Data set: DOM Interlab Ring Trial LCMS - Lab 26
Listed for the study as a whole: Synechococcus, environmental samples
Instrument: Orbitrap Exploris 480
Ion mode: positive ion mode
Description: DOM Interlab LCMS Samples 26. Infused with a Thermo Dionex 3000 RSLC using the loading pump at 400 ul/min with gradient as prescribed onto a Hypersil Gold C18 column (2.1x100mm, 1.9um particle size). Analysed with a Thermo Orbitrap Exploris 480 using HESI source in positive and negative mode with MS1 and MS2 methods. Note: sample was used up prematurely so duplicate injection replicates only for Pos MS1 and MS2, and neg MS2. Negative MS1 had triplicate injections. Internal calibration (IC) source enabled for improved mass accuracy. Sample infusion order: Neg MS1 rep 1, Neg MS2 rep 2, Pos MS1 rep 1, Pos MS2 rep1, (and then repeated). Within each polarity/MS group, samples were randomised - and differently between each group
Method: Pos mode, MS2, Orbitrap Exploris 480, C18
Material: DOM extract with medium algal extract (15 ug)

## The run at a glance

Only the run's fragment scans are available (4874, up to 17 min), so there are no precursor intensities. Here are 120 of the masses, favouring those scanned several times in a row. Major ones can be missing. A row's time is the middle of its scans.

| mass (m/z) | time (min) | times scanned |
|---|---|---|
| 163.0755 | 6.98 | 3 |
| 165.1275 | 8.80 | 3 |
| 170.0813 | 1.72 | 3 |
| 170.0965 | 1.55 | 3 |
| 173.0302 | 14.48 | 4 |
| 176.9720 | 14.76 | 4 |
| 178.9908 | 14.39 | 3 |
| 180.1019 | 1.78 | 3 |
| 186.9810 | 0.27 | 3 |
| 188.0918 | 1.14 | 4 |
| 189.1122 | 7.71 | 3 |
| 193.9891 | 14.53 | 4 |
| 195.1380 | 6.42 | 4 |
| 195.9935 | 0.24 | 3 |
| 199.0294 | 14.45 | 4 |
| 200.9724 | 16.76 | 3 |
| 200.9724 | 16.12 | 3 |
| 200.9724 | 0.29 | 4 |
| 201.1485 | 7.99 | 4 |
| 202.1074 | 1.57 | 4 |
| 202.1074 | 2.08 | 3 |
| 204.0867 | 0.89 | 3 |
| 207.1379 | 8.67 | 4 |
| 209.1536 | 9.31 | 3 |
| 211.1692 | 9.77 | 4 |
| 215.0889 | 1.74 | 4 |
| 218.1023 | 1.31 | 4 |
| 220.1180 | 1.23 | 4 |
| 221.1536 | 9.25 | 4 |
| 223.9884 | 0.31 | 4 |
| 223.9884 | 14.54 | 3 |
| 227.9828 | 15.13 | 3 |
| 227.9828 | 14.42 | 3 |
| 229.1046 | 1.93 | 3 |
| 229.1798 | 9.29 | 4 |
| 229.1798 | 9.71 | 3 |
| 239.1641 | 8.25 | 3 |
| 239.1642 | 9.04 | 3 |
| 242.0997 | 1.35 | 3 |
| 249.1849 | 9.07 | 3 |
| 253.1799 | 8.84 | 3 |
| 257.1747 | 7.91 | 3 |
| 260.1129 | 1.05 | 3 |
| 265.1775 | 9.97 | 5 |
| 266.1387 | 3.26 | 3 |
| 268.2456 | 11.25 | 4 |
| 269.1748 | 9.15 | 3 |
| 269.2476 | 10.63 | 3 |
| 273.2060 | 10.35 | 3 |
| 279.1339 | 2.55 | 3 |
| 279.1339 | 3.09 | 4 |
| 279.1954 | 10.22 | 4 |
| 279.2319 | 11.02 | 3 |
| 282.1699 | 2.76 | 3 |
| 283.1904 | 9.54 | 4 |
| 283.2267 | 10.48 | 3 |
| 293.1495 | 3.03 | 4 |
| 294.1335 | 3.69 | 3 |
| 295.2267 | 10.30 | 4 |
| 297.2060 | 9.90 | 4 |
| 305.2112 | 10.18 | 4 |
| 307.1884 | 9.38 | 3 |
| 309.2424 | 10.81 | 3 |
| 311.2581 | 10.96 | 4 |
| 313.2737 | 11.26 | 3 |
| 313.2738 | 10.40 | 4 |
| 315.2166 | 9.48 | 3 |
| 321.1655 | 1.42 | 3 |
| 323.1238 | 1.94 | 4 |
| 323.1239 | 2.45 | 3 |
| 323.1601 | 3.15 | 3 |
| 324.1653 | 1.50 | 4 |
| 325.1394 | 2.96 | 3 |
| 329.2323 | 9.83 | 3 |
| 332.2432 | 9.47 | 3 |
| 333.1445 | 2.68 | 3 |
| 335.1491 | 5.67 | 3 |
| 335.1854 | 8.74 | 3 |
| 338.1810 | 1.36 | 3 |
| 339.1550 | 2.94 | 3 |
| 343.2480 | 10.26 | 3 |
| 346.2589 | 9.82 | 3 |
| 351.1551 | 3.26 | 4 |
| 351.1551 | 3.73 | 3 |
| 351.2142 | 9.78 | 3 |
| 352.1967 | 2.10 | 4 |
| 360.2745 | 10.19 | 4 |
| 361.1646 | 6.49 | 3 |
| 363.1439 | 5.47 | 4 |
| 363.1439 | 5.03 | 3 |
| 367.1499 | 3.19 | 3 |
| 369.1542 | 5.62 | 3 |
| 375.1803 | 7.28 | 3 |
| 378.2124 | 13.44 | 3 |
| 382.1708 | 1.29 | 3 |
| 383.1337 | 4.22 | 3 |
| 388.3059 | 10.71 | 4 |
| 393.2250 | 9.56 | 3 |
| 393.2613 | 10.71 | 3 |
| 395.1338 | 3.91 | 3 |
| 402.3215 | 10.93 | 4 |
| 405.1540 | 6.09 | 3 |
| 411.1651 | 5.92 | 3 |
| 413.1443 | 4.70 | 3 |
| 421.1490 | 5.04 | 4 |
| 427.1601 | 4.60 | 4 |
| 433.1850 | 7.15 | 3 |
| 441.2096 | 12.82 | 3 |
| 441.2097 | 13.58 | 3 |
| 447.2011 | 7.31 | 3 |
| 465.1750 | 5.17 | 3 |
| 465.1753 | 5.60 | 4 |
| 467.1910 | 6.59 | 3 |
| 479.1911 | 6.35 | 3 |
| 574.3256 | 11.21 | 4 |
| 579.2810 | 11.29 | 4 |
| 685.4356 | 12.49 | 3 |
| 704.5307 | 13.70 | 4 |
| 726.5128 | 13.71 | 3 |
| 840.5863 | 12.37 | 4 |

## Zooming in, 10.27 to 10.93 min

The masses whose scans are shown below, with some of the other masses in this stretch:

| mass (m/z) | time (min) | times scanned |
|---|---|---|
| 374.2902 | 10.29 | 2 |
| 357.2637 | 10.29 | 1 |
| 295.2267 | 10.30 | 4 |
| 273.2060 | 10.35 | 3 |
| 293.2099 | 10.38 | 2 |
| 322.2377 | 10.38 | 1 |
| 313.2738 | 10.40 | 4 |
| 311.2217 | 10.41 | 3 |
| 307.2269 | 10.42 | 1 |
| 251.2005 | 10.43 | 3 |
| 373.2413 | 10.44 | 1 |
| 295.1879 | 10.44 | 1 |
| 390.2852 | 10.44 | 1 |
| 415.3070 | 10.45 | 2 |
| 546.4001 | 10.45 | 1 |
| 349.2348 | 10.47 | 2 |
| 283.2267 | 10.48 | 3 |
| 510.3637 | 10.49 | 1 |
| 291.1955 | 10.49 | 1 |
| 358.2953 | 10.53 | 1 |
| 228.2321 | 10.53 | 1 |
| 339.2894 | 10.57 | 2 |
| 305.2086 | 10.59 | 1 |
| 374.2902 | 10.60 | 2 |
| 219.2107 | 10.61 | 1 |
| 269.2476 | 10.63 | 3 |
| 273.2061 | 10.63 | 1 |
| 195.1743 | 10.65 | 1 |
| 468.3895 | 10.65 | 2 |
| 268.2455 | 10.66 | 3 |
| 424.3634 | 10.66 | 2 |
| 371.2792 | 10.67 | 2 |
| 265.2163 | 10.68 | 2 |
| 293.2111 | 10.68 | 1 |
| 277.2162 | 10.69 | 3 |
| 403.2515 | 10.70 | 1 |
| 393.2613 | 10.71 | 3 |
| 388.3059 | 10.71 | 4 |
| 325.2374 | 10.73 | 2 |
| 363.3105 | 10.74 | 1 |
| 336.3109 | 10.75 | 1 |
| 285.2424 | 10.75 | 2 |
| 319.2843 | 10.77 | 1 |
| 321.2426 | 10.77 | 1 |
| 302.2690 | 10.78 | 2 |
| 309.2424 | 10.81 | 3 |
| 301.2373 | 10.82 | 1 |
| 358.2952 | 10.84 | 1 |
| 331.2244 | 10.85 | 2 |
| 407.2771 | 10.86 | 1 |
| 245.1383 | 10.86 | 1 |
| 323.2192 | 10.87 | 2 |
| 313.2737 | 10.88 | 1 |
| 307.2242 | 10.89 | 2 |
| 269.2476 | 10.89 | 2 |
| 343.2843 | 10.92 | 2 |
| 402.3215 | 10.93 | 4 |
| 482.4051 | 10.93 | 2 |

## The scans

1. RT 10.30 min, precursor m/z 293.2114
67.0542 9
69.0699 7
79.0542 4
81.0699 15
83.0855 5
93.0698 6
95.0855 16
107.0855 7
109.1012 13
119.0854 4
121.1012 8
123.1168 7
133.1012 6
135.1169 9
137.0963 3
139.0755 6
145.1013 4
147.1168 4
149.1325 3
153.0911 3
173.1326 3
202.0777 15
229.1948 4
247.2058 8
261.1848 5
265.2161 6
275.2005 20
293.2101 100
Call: The ion is C18H29O3+.
Peak formulas, by exact mass:
67.0542 = C5H7+
69.0699 = C5H9+
79.0542 = C6H7+
81.0699 = C6H9+
83.0855 = C6H11+
93.0698 = C7H9+
95.0855 = C7H11+
107.0855 = C8H11+
109.1012 = C8H13+
119.0854 = C9H11+
121.1012 = C9H13+
123.1168 = C9H15+
133.1012 = C10H13+
135.1169 = C10H15+
137.0963 = C9H13O+
139.0755 = C8H11O2+
145.1013 = C11H13+
147.1168 = C11H15+
149.1325 = C11H17+
153.0911 = C9H13O2+
173.1326 = C13H17+
229.1948 = C17H25+ (loss of CH2O2 + H2O)
247.2058 = C17H27O+ (loss of CH2O2)
261.1848 = C17H25O2+ (loss of CH4O)
265.2161 = C17H29O2+ (loss of CO)
275.2005 = C18H27O2+ (loss of H2O)
293.2101 = precursor

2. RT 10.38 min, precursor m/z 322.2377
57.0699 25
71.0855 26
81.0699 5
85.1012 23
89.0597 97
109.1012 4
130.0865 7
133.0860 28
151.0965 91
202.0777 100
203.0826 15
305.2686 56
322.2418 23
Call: Ion formula probably C19H32NO3+. Much of the strong signal is not assigned to this ion.

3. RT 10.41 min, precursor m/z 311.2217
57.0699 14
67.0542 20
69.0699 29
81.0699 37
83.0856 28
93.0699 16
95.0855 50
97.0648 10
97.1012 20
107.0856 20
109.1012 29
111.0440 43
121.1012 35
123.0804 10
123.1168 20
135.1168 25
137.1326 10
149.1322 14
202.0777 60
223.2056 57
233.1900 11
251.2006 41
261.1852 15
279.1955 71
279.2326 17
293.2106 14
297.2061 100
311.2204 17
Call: The ion is C18H31O4+.
Peak formulas, by exact mass:
57.0699 = C4H9+
67.0542 = C5H7+
69.0699 = C5H9+
81.0699 = C6H9+
83.0856 = C6H11+
93.0699 = C7H9+
95.0855 = C7H11+
97.0648 = C6H9O+
97.1012 = C7H13+
107.0856 = C8H11+
109.1012 = C8H13+
111.0440 = C6H7O2+
121.1012 = C9H13+
123.0804 = C8H11O+
123.1168 = C9H15+
135.1168 = C10H15+
137.1326 = C10H17+
149.1322 = C11H17+
223.2056 = C15H27O+ (loss of C3H4O3)
233.1900 = C16H25O+ (loss of C2H6O3)
251.2006 = C16H27O2+ (loss of C2H4O2)
261.1852 = C17H25O2+
279.1955 = C17H27O3+ (loss of CH4O)
293.2106 = C18H29O3+ (loss of H2O)
297.2061 = C17H29O4+ (loss of CH2)
311.2204 = precursor

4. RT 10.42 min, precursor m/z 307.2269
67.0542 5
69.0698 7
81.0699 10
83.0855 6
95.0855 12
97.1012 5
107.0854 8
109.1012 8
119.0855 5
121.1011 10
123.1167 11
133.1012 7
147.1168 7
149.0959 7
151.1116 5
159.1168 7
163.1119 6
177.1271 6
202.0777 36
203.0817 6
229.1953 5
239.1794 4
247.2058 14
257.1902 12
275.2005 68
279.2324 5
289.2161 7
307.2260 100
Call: The ion is C19H31O3+.
Peak formulas, by exact mass:
67.0542 = C5H7+
69.0698 = C5H9+
81.0699 = C6H9+
83.0855 = C6H11+
95.0855 = C7H11+
97.1012 = C7H13+
107.0854 = C8H11+
109.1012 = C8H13+
119.0855 = C9H11+
121.1011 = C9H13+
123.1167 = C9H15+
133.1012 = C10H13+
147.1168 = C11H15+
149.0959 = C10H13O+
151.1116 = C10H15O+
159.1168 = C12H15+
163.1119 = C11H15O+
177.1271 = C12H17O+
229.1953 = C17H25+ (loss of C2H6O3)
239.1794 = C18H23+
247.2058 = C17H27O+ (loss of C2H4O2)
257.1902 = C18H25O+
275.2005 = C18H27O2+ (loss of CH4O)
279.2324 = C18H31O2+ (loss of CO)
289.2161 = C19H29O2+ (loss of H2O)
307.2260 = precursor

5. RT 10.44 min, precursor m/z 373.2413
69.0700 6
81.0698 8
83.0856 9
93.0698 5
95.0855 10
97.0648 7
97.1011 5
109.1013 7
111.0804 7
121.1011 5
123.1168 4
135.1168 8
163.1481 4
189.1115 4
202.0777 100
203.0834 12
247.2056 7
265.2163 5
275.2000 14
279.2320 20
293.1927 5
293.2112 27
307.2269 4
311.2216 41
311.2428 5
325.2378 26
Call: Mass differences fit CH4S to 325.2378. Small ions: 135.1168 C10H15+, 111.0804 C7H11O+, 109.1013 C8H13+, 97.0648 C6H9O+, 95.0855 C7H11+, 93.0698 C7H9+, 83.0856 C6H11+, 81.0698 C6H9+, 69.0700 C5H9+. Formula candidates: C20H37O4S+ 0.14. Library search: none.

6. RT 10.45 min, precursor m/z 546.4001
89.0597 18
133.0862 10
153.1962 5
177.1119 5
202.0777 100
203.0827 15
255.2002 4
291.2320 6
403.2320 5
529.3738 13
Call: C29H56NO8+; most likely C29H52O8 as [M+NH4]+. No structure assigned.
Peak formulas, by exact mass:
291.2320 = C19H31O2+
403.2320 = C20H35O8+
529.3738 = C29H53O8+ (loss of NH3)
Structure candidates for C29H52O8 [M+NH4]+, most likely first:
CCCCCCC(C)(C)c1ccc(OCCOCCOCCOCCOCCOCCOCCO)cc1, p=10%
CCCCCCCCCc1ccc(OCCOCCOCCOCCOCCOCCOCCO)cc1, p=10%
something else, p=80%

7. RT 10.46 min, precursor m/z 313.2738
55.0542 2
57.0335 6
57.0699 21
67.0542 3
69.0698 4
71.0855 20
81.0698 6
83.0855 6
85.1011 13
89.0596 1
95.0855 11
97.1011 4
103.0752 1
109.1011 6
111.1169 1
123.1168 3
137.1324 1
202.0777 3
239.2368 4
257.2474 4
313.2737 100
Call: The ion is C19H37O3+.
Peak formulas, by exact mass:
55.0542 = C4H7+
57.0335 = C3H5O+
57.0699 = C4H9+
67.0542 = C5H7+
69.0698 = C5H9+
71.0855 = C5H11+
81.0698 = C6H9+
83.0855 = C6H11+
85.1011 = C6H13+
95.0855 = C7H11+
97.1011 = C7H13+
103.0752 = C5H11O2+
109.1011 = C8H13+
111.1169 = C8H15+
123.1168 = C9H15+
137.1324 = C10H17+
239.2368 = C16H31O+ (loss of C3H6O2)
257.2474 = C16H33O2+ (loss of C3H4O)
313.2737 = precursor

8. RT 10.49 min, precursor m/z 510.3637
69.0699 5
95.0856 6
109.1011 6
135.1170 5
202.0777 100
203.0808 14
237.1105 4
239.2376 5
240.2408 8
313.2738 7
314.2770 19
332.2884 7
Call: Ion formula probably C25H52NO9+.

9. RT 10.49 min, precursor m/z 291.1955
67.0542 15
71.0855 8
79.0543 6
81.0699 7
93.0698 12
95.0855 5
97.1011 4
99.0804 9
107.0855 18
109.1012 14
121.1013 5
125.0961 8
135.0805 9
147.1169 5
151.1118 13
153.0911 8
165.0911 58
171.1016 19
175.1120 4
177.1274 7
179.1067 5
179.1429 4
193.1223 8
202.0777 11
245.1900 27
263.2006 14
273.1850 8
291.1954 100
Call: The ion is C18H27O3+.
Peak formulas, by exact mass:
67.0542 = C5H7+
71.0855 = C5H11+
79.0543 = C6H7+
81.0699 = C6H9+
93.0698 = C7H9+
95.0855 = C7H11+
97.1011 = C7H13+
99.0804 = C6H11O+
107.0855 = C8H11+
109.1012 = C8H13+
121.1013 = C9H13+
125.0961 = C8H13O+
135.0805 = C9H11O+
147.1169 = C11H15+
151.1118 = C10H15O+
153.0911 = C9H13O2+
165.0911 = C10H13O2+
171.1016 = C9H15O3+
175.1120 = C12H15O+
177.1274 = C12H17O+
179.1067 = C11H15O2+
179.1429 = C12H19O+
193.1223 = C12H17O2+ (loss of C6H10O)
245.1900 = C17H25O+ (loss of CH2O2)
263.2006 = C17H27O2+ (loss of CO)
273.1850 = C18H25O2+ (loss of H2O)
291.1954 = precursor

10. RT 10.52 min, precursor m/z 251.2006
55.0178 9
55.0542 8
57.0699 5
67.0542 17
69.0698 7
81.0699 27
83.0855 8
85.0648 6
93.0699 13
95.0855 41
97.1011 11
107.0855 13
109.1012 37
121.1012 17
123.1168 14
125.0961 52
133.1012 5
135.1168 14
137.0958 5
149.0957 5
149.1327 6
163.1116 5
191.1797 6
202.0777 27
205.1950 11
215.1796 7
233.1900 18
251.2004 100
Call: The ion is C16H27O2+.
Peak formulas, by exact mass:
55.0178 = C3H3O+
55.0542 = C4H7+
57.0699 = C4H9+
67.0542 = C5H7+
69.0698 = C5H9+
81.0699 = C6H9+
83.0855 = C6H11+
85.0648 = C5H9O+
93.0699 = C7H9+
95.0855 = C7H11+
97.1011 = C7H13+
107.0855 = C8H11+
109.1012 = C8H13+
121.1012 = C9H13+
123.1168 = C9H15+
125.0961 = C8H13O+
133.1012 = C10H13+
135.1168 = C10H15+
137.0958 = C9H13O+
149.0957 = C10H13O+
149.1327 = C11H17+
163.1116 = C11H15O+ (loss of C5H12O)
191.1797 = C14H23+ (loss of C2H4O2)
205.1950 = C15H25+ (loss of CH2O2)
215.1796 = C16H23+ (loss of 2 H2O)
233.1900 = C16H25O+ (loss of H2O)
251.2004 = precursor

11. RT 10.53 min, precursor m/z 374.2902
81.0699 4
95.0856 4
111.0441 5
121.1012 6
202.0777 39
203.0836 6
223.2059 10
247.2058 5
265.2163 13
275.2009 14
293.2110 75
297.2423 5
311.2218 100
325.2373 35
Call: C20H40NO5+; most likely C20H36O5 as [M+NH4]+. No structure assigned.
Peak formulas, by exact mass:
81.0699 = C6H9+
95.0856 = C7H11+
111.0441 = C6H7O2+
121.1012 = C9H13+
223.2059 = C15H27O+
247.2058 = C17H27O+
265.2163 = C17H29O2+
275.2009 = C18H27O2+
293.2110 = C18H29O3+
297.2423 = C18H33O3+ (loss of C2H7NO2)
311.2218 = C18H31O4+
325.2373 = C19H33O4+

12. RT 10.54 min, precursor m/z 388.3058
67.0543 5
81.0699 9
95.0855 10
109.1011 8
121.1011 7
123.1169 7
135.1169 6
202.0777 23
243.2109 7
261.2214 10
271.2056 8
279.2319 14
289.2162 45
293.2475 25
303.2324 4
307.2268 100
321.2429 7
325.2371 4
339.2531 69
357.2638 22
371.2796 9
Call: The ion is C21H42NO5+.
Peak formulas, by exact mass:
67.0543 = C5H7+
81.0699 = C6H9+
95.0855 = C7H11+
109.1011 = C8H13+
121.1011 = C9H13+
123.1169 = C9H15+
135.1169 = C10H15+
243.2109 = C18H27+
261.2214 = C18H29O+
271.2056 = C19H27O+
279.2319 = C18H31O2+
289.2162 = C19H29O2+
293.2475 = C19H33O2+
303.2324 = C20H31O2+
307.2268 = C19H31O3+
321.2429 = C20H33O3+
325.2371 = C19H33O4+
339.2531 = C20H35O4+
357.2638 = C20H37O5+ (loss of CH5N)
371.2796 = C21H39O5+ (loss of NH3)

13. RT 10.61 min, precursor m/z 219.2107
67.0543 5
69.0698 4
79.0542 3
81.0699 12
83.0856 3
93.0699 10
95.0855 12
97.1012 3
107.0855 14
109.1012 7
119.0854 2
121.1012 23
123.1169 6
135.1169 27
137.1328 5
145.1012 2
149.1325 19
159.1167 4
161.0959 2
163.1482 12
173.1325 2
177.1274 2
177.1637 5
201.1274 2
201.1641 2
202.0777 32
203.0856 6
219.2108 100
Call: The ion is C16H27+.
Peak formulas, by exact mass:
67.0543 = C5H7+
69.0698 = C5H9+
79.0542 = C6H7+
81.0699 = C6H9+
83.0856 = C6H11+
93.0699 = C7H9+
95.0855 = C7H11+
97.1012 = C7H13+
107.0855 = C8H11+
109.1012 = C8H13+
119.0854 = C9H11+
121.1012 = C9H13+ (loss of C7H14)
123.1169 = C9H15+ (loss of C7H12)
135.1169 = C10H15+ (loss of C6H12)
137.1328 = C10H17+ (loss of C6H10)
149.1325 = C11H17+ (loss of C5H10)
163.1482 = C12H19+ (loss of C4H8)
177.1637 = C13H21+ (loss of C3H6)
219.2108 = precursor

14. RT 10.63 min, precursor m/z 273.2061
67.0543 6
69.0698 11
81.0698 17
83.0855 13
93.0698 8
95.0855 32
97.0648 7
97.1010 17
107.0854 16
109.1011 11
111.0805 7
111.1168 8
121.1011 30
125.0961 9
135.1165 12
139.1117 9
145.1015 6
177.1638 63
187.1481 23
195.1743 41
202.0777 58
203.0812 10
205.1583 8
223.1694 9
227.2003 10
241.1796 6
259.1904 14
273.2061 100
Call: The ion is C15H29O4+.
Peak formulas, by exact mass:
67.0543 = C5H7+
69.0698 = C5H9+
81.0698 = C6H9+
83.0855 = C6H11+
93.0698 = C7H9+
95.0855 = C7H11+
97.0648 = C6H9O+
97.1010 = C7H13+
107.0854 = C8H11+
109.1011 = C8H13+
111.0805 = C7H11O+
111.1168 = C8H15+
121.1011 = C9H13+
125.0961 = C8H13O+
135.1165 = C10H15+
139.1117 = C9H15O+
145.1015 = C11H13+
177.1638 = C13H21+
187.1481 = C14H19+
195.1743 = C13H23O+ (loss of C2H6O3)
205.1583 = C14H21O+
223.1694 = C14H23O2+
227.2003 = C14H27O2+ (loss of CH2O2)
241.1796 = C14H25O3+ (loss of CH4O)
259.1904 = C14H27O4+ (loss of CH2)
273.2061 = precursor

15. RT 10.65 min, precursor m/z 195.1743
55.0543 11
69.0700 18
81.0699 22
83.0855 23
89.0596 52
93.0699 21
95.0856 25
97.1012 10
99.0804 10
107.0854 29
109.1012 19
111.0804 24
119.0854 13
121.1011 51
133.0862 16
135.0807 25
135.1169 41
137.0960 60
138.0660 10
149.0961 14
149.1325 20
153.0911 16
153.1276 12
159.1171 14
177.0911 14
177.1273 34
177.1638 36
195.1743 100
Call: The ion is C13H23O+.
Peak formulas, by exact mass:
55.0543 = C4H7+
69.0700 = C5H9+
81.0699 = C6H9+
83.0855 = C6H11+
93.0699 = C7H9+
95.0856 = C7H11+
97.1012 = C7H13+ (loss of C6H10O)
99.0804 = C6H11O+ (loss of C7H12)
107.0854 = C8H11+ (loss of C5H12O)
109.1012 = C8H13+ (loss of C5H10O)
111.0804 = C7H11O+ (loss of C6H12)
121.1011 = C9H13+ (loss of C4H10O)
135.1169 = C10H15+ (loss of C3H8O)
137.0960 = C9H13O+ (loss of C4H10)
149.1325 = C11H17+ (loss of C2H6O)
153.1276 = C10H17O+ (loss of C3H6)
177.1638 = C13H21+ (loss of H2O)
195.1743 = precursor

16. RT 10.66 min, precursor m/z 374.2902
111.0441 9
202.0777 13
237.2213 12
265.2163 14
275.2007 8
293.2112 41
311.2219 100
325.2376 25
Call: C20H40NO5+; most likely C20H36O5 as [M+NH4]+. No structure assigned.
Peak formulas, by exact mass:
111.0441 = C6H7O2+
237.2213 = C16H29O+
265.2163 = C17H29O2+
275.2007 = C18H27O2+
293.2112 = C18H29O3+
311.2219 = C18H31O4+
325.2376 = C19H33O4+

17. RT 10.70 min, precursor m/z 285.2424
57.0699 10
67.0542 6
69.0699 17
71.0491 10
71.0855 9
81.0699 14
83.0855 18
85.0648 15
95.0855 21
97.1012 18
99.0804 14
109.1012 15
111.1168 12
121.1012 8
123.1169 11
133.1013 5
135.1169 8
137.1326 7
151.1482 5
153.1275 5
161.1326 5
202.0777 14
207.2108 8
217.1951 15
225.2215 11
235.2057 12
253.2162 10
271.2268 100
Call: The ion is C17H33O3+.
Peak formulas, by exact mass:
57.0699 = C4H9+
67.0542 = C5H7+
69.0699 = C5H9+
71.0491 = C4H7O+
71.0855 = C5H11+
81.0699 = C6H9+
83.0855 = C6H11+
85.0648 = C5H9O+
95.0855 = C7H11+
97.1012 = C7H13+
99.0804 = C6H11O+
109.1012 = C8H13+
111.1168 = C8H15+
121.1012 = C9H13+
123.1169 = C9H15+
133.1013 = C10H13+
135.1169 = C10H15+
137.1326 = C10H17+
151.1482 = C11H19+
153.1275 = C10H17O+
207.2108 = C15H27+ (loss of C2H6O3)
217.1951 = C16H25+
225.2215 = C15H29O+ (loss of C2H4O2)
235.2057 = C16H27O+
253.2162 = C16H29O2+ (loss of CH4O)
271.2268 = C16H31O3+ (loss of CH2)

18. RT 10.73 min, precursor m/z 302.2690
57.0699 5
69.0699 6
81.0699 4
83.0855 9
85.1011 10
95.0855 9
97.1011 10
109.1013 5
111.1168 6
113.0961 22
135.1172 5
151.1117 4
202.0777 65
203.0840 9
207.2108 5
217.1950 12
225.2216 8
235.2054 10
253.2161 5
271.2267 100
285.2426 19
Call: C17H36NO3+; most likely C17H32O3 as [M+NH4]+. No structure assigned.
Peak formulas, by exact mass:
57.0699 = C4H9+
69.0699 = C5H9+
81.0699 = C6H9+
83.0855 = C6H11+
85.1011 = C6H13+
95.0855 = C7H11+
97.1011 = C7H13+
109.1013 = C8H13+
111.1168 = C8H15+
113.0961 = C7H13O+
135.1172 = C10H15+
151.1117 = C10H15O+
207.2108 = C15H27+
217.1950 = C16H25+
225.2216 = C15H29O+ (loss of C2H7NO2)
235.2054 = C16H27O+
253.2161 = C16H29O2+
271.2267 = C16H31O3+ (loss of CH5N)
285.2426 = C17H33O3+ (loss of NH3)
Structure candidates for C17H32O3 [M+NH4]+, most likely first:
methyl 10-oxohexadecanoate, CCCCCCC(=O)CCCCCCCCC(=O)OC (in silico), p=11%
something else, p=89%

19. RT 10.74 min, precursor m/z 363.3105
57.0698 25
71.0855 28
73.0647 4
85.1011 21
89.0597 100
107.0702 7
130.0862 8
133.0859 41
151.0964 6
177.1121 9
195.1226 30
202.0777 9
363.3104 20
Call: 3,6,9,12-Tetraoxatetracosan-1-ol, C20H42O5, [M+H]+, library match (level 2). SMILES CCCCCCCCCCCCOCCOCCOCCOCCO Branching and double-bond position are not determined by this spectrum.
Peak formulas, by exact mass:
57.0698 = C4H9+
71.0855 = C5H11+
73.0647 = C4H9O+
85.1011 = C6H13+
107.0702 = C4H11O3+
151.0964 = C6H15O4+
195.1226 = C8H19O5+
363.3104 = precursor

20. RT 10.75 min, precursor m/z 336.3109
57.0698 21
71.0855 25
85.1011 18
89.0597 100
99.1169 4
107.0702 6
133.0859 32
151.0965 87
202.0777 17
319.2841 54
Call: Likely Triethylene Glycol Monododecyl Ether, CCCCCCCCCCCCOCCOCCOCCO or a close isomer (C18H38O4, [M+NH4]+). Likely class: Organooxygen compounds.
Peak formulas, by exact mass:
57.0698 = C4H9+
71.0855 = C5H11+
85.1011 = C6H13+
99.1169 = C7H15+
107.0702 = C4H11O3+
151.0965 = C6H15O4+
319.2841 = C18H39O4+ (loss of NH3)

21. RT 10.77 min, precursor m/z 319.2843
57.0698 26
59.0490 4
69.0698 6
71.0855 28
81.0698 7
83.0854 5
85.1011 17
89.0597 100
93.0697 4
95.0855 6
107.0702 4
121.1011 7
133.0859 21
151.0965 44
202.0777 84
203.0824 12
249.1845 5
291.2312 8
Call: Comes out with scan 20, and the two masses fit one molecule, C18H38O4, as [M+NH4]+ there and [M+H]+ here. So this ion is probably C18H39O4+.
Peak formulas, by exact mass:
57.0698 = C4H9+
59.0490 = C3H7O+
69.0698 = C5H9+
71.0855 = C5H11+
81.0698 = C6H9+
83.0854 = C6H11+
85.1011 = C6H13+
93.0697 = C7H9+
95.0855 = C7H11+
107.0702 = C4H11O3+
121.1011 = C9H13+
151.0965 = C6H15O4+

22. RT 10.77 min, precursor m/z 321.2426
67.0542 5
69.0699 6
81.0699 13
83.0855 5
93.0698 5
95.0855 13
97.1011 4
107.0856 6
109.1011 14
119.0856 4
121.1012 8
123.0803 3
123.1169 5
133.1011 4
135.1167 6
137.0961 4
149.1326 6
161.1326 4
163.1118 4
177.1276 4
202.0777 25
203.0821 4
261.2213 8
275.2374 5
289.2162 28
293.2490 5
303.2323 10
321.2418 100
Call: The ion is C20H33O3+.
Peak formulas, by exact mass:
67.0542 = C5H7+
69.0699 = C5H9+
81.0699 = C6H9+
83.0855 = C6H11+
93.0698 = C7H9+
95.0855 = C7H11+
97.1011 = C7H13+
107.0856 = C8H11+
109.1011 = C8H13+
119.0856 = C9H11+
121.1012 = C9H13+
123.0803 = C8H11O+
123.1169 = C9H15+
133.1011 = C10H13+
135.1167 = C10H15+
137.0961 = C9H13O+
149.1326 = C11H17+
161.1326 = C12H17+
163.1118 = C11H15O+
177.1276 = C12H17O+
261.2213 = C18H29O+ (loss of C2H4O2)
275.2374 = C19H31O+ (loss of CH2O2)
289.2162 = C19H29O2+ (loss of CH4O)
303.2323 = C20H31O2+ (loss of H2O)
321.2418 = precursor

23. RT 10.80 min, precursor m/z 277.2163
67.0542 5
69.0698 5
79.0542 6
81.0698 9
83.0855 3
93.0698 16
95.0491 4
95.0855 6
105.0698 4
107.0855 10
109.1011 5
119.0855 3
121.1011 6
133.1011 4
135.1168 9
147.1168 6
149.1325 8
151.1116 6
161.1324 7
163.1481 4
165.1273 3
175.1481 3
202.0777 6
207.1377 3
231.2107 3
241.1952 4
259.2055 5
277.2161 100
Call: The ion is C18H29O2+. Possibly formed in the source.
Peak formulas, by exact mass:
67.0542 = C5H7+
69.0698 = C5H9+
79.0542 = C6H7+
81.0698 = C6H9+
83.0855 = C6H11+
93.0698 = C7H9+
95.0491 = C6H7O+
95.0855 = C7H11+
105.0698 = C8H9+
107.0855 = C8H11+
109.1011 = C8H13+
119.0855 = C9H11+
121.1011 = C9H13+
133.1011 = C10H13+
135.1168 = C10H15+
147.1168 = C11H15+
149.1325 = C11H17+
151.1116 = C10H15O+
161.1324 = C12H17+
163.1481 = C12H19+
165.1273 = C11H17O+
175.1481 = C13H19+
207.1377 = C13H19O2+ (loss of C5H10)
231.2107 = C17H27+ (loss of CH2O2)
241.1952 = C18H25+ (loss of 2 H2O)
259.2055 = C18H27O+ (loss of H2O)
277.2161 = precursor

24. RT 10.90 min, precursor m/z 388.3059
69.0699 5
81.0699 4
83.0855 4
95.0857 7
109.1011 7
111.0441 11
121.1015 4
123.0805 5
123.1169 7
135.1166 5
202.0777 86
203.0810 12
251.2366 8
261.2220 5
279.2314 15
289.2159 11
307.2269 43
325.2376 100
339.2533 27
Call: C21H42NO5+; most likely C21H38O5 as [M+NH4]+. No structure assigned.
Peak formulas, by exact mass:
69.0699 = C5H9+
81.0699 = C6H9+
83.0855 = C6H11+
95.0857 = C7H11+
109.1011 = C8H13+
111.0441 = C6H7O2+
121.1015 = C9H13+
123.0805 = C8H11O+
123.1169 = C9H15+
135.1166 = C10H15+
251.2366 = C17H31O+
261.2220 = C18H29O+
279.2314 = C18H31O2+
289.2159 = C19H29O2+
307.2269 = C19H31O3+
325.2376 = C19H33O4+
339.2533 = C20H35O4+

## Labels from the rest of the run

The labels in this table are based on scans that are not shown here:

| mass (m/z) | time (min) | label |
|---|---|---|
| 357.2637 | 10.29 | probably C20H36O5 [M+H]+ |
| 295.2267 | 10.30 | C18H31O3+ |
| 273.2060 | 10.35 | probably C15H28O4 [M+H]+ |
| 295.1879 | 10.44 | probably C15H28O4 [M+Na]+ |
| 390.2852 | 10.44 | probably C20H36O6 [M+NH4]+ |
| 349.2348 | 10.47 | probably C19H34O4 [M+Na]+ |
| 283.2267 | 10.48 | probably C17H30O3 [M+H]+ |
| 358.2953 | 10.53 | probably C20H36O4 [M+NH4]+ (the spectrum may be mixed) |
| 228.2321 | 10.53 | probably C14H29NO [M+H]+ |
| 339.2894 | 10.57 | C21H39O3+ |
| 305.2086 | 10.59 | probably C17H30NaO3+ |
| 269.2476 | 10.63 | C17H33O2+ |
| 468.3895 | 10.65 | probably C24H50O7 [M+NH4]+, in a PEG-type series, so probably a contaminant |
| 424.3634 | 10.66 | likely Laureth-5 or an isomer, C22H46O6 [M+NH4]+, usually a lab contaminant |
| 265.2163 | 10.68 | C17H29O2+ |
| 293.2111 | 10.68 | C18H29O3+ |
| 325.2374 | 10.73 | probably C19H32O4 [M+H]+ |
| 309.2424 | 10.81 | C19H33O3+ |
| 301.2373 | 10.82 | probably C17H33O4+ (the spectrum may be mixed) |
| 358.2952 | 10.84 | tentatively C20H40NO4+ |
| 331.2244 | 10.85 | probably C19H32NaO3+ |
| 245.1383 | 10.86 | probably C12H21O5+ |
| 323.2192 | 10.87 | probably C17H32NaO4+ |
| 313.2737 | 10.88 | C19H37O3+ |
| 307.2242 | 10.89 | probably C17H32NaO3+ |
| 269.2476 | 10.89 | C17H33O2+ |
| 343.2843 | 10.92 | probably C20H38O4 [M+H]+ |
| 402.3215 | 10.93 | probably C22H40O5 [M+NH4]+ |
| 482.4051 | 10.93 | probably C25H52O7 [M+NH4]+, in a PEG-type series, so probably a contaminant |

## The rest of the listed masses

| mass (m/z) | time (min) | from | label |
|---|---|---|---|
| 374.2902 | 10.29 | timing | probably [M+NH4]+ of the molecule that gives 357.2637 (C20H36O5) |
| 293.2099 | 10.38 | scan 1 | C18H29O3+, in a PEG-type series, so probably a contaminant |
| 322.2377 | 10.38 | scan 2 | tentatively C19H32NO3+ (the spectrum may be mixed) |
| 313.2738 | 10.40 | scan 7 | C19H37O3+ |
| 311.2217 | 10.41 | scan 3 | C18H31O4+ |
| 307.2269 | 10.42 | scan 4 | C19H31O3+ |
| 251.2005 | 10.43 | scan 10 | C16H27O2+ |
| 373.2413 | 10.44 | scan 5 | not assigned |
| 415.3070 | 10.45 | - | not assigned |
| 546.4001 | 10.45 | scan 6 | probably C29H52O8 [M+NH4]+ |
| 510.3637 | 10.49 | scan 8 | tentatively C25H52NO9+ |
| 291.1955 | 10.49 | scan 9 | C18H27O3+ |
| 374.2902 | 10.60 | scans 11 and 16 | probably C20H36O5 [M+NH4]+ |
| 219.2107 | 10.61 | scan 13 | C16H27+ |
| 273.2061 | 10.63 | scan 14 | C15H29O4+ |
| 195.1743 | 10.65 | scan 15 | C13H23O+ |
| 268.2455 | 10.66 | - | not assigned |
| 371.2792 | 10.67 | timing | probably [M+H]+ of the molecule that gives 388.3059 (C21H38O5) |
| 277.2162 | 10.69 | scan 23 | C18H29O2+ |
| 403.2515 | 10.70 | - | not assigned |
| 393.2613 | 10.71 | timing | probably [M+Na]+ of the molecule that gives 388.3059 (C21H38O5) |
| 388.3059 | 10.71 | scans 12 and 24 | probably C21H38O5 [M+NH4]+ |
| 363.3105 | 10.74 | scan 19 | putatively 3,6,9,12-Tetraoxatetracosan-1-ol or an isomer, C20H42O5 [M+H]+, usually a lab contaminant |
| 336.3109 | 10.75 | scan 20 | likely Triethylene Glycol Monododecyl Ether or an isomer, C18H38O4 [M+NH4]+, usually a lab contaminant |
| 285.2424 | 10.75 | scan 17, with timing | probably [M+H]+ of the molecule that gives 302.2690 (C17H32O3) |
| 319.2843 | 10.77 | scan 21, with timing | probably [M+H]+ of the molecule that gives 336.3109 (likely Triethylene Glycol Monododecyl Ether or an isomer), usually a lab contaminant |
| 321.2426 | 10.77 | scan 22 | C20H33O3+ |
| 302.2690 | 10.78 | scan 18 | probably C17H32O3 [M+NH4]+ |
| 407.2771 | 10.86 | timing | probably [M+Na]+ of the molecule that gives 402.3215 (C22H40O5) |

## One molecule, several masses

- At 10.29 min, 2 masses probably come from one molecule, C20H36O5: 357.2637 [M+H]+ and 374.2902 [M+NH4]+.
- At 10.71 min, 3 masses probably come from one molecule, C21H38O5: 388.3059 [M+NH4]+, 371.2792 [M+H]+ and 393.2613 [M+Na]+.
- At 10.75 min, 2 masses probably come from one molecule, likely Triethylene Glycol Monododecyl Ether or an isomer (C18H38O4), usually a lab contaminant: 336.3109 [M+NH4]+ and 319.2843 [M+H]+.
- At 10.78 min, 2 masses probably come from one molecule, C17H32O3: 302.2690 [M+NH4]+ and 285.2424 [M+H]+.
- At 10.93 min, 2 masses probably come from one molecule, C22H40O5: 402.3215 [M+NH4]+ and 407.2771 [M+Na]+.